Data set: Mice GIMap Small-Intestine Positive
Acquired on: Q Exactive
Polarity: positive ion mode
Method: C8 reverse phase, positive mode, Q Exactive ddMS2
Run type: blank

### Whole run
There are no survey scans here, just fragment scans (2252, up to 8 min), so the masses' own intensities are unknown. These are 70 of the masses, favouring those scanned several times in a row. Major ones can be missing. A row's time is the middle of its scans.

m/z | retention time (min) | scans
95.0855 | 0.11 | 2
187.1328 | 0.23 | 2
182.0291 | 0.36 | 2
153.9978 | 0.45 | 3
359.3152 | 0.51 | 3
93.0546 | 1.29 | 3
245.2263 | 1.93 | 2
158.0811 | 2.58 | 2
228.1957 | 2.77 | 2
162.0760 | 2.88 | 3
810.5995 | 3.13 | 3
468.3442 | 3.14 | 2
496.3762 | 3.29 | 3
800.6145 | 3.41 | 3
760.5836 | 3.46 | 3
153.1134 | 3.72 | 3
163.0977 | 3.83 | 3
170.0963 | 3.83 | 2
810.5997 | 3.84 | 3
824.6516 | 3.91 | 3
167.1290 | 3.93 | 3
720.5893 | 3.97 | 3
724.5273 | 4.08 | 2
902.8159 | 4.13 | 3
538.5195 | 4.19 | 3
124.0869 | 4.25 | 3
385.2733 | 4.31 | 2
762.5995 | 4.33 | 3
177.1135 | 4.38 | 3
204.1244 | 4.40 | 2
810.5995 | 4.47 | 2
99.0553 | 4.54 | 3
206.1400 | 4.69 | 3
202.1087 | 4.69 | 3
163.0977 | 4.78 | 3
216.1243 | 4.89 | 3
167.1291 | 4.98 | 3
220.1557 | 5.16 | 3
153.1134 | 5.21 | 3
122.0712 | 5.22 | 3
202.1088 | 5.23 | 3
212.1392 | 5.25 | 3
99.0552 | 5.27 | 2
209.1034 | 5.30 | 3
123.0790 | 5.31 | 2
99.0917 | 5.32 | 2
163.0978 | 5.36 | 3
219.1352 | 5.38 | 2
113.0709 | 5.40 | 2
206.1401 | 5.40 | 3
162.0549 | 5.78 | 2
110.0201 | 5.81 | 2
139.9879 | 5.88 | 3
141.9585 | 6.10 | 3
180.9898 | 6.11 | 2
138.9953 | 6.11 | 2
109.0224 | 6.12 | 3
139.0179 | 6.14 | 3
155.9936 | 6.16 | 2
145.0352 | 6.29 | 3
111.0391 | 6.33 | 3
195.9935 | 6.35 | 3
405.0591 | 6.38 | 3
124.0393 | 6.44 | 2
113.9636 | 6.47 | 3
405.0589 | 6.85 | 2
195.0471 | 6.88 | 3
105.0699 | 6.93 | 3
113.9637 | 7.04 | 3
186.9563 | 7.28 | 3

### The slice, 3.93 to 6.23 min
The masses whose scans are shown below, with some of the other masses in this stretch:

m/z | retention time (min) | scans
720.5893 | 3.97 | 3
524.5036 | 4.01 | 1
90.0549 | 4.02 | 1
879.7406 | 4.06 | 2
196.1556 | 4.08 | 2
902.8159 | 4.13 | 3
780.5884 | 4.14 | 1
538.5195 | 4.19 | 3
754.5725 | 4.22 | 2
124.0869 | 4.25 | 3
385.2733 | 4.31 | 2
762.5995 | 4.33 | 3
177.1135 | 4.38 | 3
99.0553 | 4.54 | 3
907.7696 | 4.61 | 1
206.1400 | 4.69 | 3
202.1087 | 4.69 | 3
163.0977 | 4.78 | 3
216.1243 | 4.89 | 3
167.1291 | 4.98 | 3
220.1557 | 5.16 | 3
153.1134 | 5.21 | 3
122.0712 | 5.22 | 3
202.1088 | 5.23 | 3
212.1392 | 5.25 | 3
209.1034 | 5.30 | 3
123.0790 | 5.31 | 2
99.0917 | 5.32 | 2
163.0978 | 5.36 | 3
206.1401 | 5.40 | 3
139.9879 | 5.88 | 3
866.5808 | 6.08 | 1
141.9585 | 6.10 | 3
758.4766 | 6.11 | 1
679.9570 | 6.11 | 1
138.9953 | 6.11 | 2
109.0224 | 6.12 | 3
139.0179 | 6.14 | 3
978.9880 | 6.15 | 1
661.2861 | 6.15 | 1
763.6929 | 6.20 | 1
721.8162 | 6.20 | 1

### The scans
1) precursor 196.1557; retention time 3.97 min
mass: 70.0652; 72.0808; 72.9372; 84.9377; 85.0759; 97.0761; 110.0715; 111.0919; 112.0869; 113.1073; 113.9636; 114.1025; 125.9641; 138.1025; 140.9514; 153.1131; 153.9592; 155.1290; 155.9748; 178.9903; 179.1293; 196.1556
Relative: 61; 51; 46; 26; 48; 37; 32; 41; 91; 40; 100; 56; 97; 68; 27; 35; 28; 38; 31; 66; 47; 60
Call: Composition C9H18N5+; not identified further. (p = 0.91).
Peak formulas, by exact mass:
  m/z 196.1556 precursor
  m/z 179.1293 C9H15N4+
  m/z 155.1290 C7H15N4+
  m/z 153.1131 C7H13N4+
  m/z 138.1025 C7H12N3+
  m/z 114.1025 C5H12N3+
  m/z 113.1073 C6H13N2+
  m/z 112.0869 C5H10N3+
  m/z 111.0919 C6H11N2+
  m/z 110.0715 C5H8N3+
  m/z 97.0761 C5H9N2+
  m/z 85.0759 C4H9N2+
  m/z 72.0808 C4H10N+
  m/z 70.0652 C4H8N+

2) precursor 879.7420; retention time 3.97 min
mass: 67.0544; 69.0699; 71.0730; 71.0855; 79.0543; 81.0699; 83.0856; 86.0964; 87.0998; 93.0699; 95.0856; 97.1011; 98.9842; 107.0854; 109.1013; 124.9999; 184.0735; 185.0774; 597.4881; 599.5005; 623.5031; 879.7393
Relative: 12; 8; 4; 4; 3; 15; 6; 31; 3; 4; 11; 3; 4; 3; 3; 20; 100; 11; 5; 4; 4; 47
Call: Low-mass fragments fit 95.0856 C7H11+, 86.0964 C5H12N+, 83.0856 C6H11+, 81.0699 C6H9+, 69.0699 C5H9+, 67.0544 C5H7+.

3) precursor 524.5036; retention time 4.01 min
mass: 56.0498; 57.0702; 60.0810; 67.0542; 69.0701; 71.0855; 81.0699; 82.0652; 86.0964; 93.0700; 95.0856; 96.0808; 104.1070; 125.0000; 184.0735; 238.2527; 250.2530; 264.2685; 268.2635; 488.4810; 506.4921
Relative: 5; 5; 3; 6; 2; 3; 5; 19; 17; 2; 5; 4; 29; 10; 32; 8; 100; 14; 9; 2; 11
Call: Mass differences fit H2O to 506.4921. Low-mass fragments fit 104.1070 C5H14NO+, 95.0856 C7H11+, 86.0964 C5H12N+, 82.0652 C5H8N+, 81.0699 C6H9+, 67.0542 C5H7+.

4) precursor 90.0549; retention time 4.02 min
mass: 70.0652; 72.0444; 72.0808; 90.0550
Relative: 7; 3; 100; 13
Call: Composition C3H8NO2+; not identified further. Some main peaks are unassigned, so the spectrum may be mixed.

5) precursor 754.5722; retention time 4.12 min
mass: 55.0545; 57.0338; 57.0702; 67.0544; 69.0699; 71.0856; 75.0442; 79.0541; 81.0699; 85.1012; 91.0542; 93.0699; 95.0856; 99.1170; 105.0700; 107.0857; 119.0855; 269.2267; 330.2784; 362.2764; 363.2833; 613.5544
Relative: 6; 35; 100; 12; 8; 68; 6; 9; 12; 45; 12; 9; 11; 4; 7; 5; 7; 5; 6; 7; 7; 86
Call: Best ion formula, uncertain: C43H81NO7P+. (p = 0.86). Likely class: Glycerophospholipids.
Peak formulas, by exact mass:
  m/z 613.5544 C41H73O3+
  m/z 330.2784 C22H36NO+
  m/z 269.2267 C20H29+
  m/z 119.0855 C9H11+
  m/z 107.0857 C8H11+
  m/z 105.0700 C8H9+
  m/z 99.1170 C7H15+
  m/z 95.0856 C7H11+
  m/z 93.0699 C7H9+
  m/z 91.0542 C7H7+
  m/z 85.1012 C6H13+
  m/z 81.0699 C6H9+
  m/z 79.0541 C6H7+
  m/z 75.0442 C3H7O2+
  m/z 71.0856 C5H11+
  m/z 69.0699 C5H9+
  m/z 67.0544 C5H7+
  m/z 57.0702 C4H9+
  m/z 57.0338 C3H5O+
  m/z 55.0545 C4H7+

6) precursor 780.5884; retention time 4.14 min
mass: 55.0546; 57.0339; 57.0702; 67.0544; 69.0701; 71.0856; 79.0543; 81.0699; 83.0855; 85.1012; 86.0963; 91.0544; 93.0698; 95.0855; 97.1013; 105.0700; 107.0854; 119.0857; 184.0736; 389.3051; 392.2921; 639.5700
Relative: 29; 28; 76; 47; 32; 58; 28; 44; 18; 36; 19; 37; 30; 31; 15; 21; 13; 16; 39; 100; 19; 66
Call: Best ion formula, uncertain: C45H83NO7P+. (p = 0.52).
Peak formulas, by exact mass:
  m/z 639.5700 C43H75O3+
  m/z 392.2921 C20H43NO4P+
  m/z 389.3051 C25H41O3+
  m/z 184.0736 C5H15NO4P+
  m/z 119.0857 C9H11+
  m/z 107.0854 C8H11+
  m/z 105.0700 C8H9+
  m/z 97.1013 C7H13+
  m/z 95.0855 C7H11+
  m/z 93.0698 C7H9+
  m/z 91.0544 C7H7+
  m/z 86.0963 C5H12N+
  m/z 85.1012 C6H13+
  m/z 83.0855 C6H11+
  m/z 81.0699 C6H9+
  m/z 79.0543 C6H7+
  m/z 71.0856 C5H11+
  m/z 69.0701 C5H9+
  m/z 67.0544 C5H7+
  m/z 57.0702 C4H9+
  m/z 57.0339 C3H5O+
  m/z 55.0546 C4H7+

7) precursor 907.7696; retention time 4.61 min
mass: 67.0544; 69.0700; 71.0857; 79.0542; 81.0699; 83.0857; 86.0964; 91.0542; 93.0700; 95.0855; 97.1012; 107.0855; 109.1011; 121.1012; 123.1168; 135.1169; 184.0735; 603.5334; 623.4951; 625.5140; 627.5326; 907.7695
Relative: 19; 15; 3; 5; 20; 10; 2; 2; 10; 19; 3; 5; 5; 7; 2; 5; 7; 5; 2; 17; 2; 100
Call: Low-mass fragments fit 135.1169 C10H15+, 123.1168 C9H15+, 121.1012 C9H13+, 109.1011 C8H13+, 107.0855 C8H11+, 97.1012 C7H13+, 95.0855 C7H11+, 93.0700 C7H9+, 91.0542 C7H7+, 86.0964 C5H12N+, 83.0857 C6H11+, 81.0699 C6H9+, 79.0542 C6H7+, 71.0857 C5H11+, 69.0700 C5H9+, 67.0544 C5H7+.

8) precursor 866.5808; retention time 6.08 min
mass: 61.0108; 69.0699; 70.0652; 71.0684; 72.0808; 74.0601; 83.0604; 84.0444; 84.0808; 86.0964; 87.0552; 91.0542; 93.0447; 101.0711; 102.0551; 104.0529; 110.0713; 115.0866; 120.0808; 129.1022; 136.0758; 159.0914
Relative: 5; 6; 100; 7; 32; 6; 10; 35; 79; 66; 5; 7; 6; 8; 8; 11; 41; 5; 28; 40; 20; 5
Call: Low-mass fragments fit 136.0758 C8H10NO+, 129.1022 C6H13N2O+, 120.0808 C8H10N+, 110.0713 C5H8N3+, 102.0551 C4H8NO2+, 101.0711 C4H9N2O+, 93.0447 C5H5N2+, 91.0542 C7H7+, 86.0964 C5H12N+, 84.0808 C5H10N+, 84.0444 C4H6NO+, 83.0604 C4H7N2+, 74.0601 C3H8NO+, 72.0808 C4H10N+, 70.0652 C4H8N+, 69.0699 C5H9+.

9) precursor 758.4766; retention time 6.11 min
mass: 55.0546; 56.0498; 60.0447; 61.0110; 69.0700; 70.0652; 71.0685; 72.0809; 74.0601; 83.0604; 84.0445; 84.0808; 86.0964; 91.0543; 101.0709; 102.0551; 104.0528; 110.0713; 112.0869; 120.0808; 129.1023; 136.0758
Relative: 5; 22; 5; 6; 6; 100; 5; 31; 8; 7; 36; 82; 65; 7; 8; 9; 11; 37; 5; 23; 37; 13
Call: Low-mass fragments fit 136.0758 C8H10NO+, 129.1023 C6H13N2O+, 120.0808 C8H10N+, 110.0713 C5H8N3+, 102.0551 C4H8NO2+, 101.0709 C4H9N2O+, 91.0543 C7H7+, 86.0964 C5H12N+, 84.0808 C5H10N+, 84.0445 C4H6NO+, 83.0604 C4H7N2+, 74.0601 C3H8NO+, 72.0809 C4H10N+, 70.0652 C4H8N+, 69.0700 C5H9+, 56.0498 C3H6N+, 55.0546 C4H7+.

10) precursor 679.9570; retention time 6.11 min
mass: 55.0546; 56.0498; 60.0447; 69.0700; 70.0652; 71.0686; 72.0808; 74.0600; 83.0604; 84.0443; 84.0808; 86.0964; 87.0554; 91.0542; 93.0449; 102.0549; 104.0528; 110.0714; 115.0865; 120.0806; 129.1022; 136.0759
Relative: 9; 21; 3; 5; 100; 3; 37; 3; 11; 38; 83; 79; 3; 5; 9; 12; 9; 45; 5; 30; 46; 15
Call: Low-mass fragments fit 136.0759 C8H10NO+, 129.1022 C6H13N2O+, 120.0806 C8H10N+, 110.0714 C5H8N3+, 102.0549 C4H8NO2+, 93.0449 C5H5N2+, 86.0964 C5H12N+, 84.0808 C5H10N+, 84.0443 C4H6NO+, 83.0604 C4H7N2+, 72.0808 C4H10N+, 70.0652 C4H8N+, 56.0498 C3H6N+, 55.0546 C4H7+.

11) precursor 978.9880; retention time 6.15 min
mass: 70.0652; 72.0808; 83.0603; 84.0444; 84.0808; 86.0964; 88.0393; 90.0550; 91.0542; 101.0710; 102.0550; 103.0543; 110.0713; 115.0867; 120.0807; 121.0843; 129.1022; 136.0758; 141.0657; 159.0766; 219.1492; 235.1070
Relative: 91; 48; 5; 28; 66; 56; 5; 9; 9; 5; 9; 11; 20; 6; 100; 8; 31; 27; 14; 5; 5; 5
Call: Low-mass fragments fit 159.0766 C6H11N2O3+, 141.0657 C6H9N2O2+, 136.0758 C8H10NO+, 129.1022 C6H13N2O+, 120.0807 C8H10N+, 115.0867 C5H11N2O+, 110.0713 C5H8N3+, 103.0543 C8H7+, 102.0550 C4H8NO2+, 101.0710 C4H9N2O+, 91.0542 C7H7+, 90.0550 C3H8NO2+, 88.0393 C3H6NO2+, 86.0964 C5H12N+, 84.0808 C5H10N+, 84.0444 C4H6NO+, 72.0808 C4H10N+, 70.0652 C4H8N+.

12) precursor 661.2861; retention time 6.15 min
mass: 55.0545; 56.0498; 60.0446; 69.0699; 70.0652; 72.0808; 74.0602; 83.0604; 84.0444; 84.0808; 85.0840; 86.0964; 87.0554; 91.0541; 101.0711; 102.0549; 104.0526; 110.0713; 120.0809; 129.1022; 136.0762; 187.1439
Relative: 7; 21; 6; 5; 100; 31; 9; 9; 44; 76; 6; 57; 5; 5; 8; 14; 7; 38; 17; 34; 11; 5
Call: Low-mass fragments fit 136.0762 C8H10NO+, 129.1022 C6H13N2O+, 120.0809 C8H10N+, 110.0713 C5H8N3+, 102.0549 C4H8NO2+, 101.0711 C4H9N2O+, 91.0541 C7H7+, 86.0964 C5H12N+, 84.0808 C5H10N+, 84.0444 C4H6NO+, 83.0604 C4H7N2+, 74.0602 C3H8NO+, 72.0808 C4H10N+, 70.0652 C4H8N+, 60.0446 C2H6NO+, 56.0498 C3H6N+, 55.0545 C4H7+. Candidate ion formulas, none certain: C35H41N4O9+, score 0.09.

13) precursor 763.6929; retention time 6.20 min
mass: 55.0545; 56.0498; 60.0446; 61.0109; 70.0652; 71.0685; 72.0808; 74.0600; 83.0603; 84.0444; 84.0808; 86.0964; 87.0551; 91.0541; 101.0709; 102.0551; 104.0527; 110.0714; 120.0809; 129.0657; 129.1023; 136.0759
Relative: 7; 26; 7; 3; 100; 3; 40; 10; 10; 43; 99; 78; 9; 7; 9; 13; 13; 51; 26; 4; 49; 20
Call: Low-mass fragments fit 136.0759 C8H10NO+, 129.1023 C6H13N2O+, 120.0809 C8H10N+, 110.0714 C5H8N3+, 102.0551 C4H8NO2+, 101.0709 C4H9N2O+, 91.0541 C7H7+, 87.0551 C3H7N2O+, 86.0964 C5H12N+, 84.0808 C5H10N+, 84.0444 C4H6NO+, 83.0603 C4H7N2+, 74.0600 C3H8NO+, 72.0808 C4H10N+, 70.0652 C4H8N+, 60.0446 C2H6NO+, 56.0498 C3H6N+, 55.0545 C4H7+.

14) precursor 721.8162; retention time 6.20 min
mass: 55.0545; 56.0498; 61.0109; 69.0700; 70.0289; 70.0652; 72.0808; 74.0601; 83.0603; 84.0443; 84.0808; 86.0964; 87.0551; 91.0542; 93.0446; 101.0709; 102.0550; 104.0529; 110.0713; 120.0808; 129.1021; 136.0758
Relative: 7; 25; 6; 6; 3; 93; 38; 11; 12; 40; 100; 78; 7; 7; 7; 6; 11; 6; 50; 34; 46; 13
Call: Low-mass fragments fit 136.0758 C8H10NO+, 129.1021 C6H13N2O+, 120.0808 C8H10N+, 110.0713 C5H8N3+, 102.0550 C4H8NO2+, 101.0709 C4H9N2O+, 93.0446 C5H5N2+, 91.0542 C7H7+, 87.0551 C3H7N2O+, 86.0964 C5H12N+, 84.0808 C5H10N+, 84.0443 C4H6NO+, 83.0603 C4H7N2+, 74.0601 C3H8NO+, 72.0808 C4H10N+, 70.0652 C4H8N+, 69.0700 C5H9+, 56.0498 C3H6N+, 55.0545 C4H7+.

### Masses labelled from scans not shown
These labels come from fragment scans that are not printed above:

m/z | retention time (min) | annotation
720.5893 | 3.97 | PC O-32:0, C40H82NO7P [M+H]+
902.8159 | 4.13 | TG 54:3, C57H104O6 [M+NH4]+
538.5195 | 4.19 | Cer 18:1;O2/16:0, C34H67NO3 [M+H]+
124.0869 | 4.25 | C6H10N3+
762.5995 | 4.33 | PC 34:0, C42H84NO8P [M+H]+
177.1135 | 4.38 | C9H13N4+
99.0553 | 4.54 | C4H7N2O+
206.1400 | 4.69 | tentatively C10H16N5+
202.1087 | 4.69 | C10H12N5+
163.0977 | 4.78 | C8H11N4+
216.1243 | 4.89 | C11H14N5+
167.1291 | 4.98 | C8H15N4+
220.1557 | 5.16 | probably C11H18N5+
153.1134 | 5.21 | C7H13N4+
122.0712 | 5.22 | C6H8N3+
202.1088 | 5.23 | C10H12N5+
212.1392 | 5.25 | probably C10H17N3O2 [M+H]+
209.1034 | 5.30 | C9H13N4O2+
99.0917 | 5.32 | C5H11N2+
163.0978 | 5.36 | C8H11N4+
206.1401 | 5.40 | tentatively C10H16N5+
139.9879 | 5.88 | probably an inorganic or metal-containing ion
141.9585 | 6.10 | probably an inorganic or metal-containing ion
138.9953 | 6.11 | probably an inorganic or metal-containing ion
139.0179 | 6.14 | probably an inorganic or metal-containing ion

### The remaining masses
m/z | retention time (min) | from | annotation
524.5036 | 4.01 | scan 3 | no label
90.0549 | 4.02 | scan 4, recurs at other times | probably C3H8NO2+ (the spectrum may be mixed) (perhaps background, or a peak's tail)
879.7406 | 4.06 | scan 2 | no label
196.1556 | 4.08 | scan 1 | C9H18N5+
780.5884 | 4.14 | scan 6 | tentatively C45H83NO7P+
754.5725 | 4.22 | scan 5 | tentatively C43H81NO7P+
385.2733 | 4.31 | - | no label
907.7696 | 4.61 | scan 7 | no label
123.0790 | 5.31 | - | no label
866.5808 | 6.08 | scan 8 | no label
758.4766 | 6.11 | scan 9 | no label
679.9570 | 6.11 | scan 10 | no label
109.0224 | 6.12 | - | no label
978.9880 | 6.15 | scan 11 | no label
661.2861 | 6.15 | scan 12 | no label
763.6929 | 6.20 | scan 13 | no label
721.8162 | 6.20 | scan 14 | no label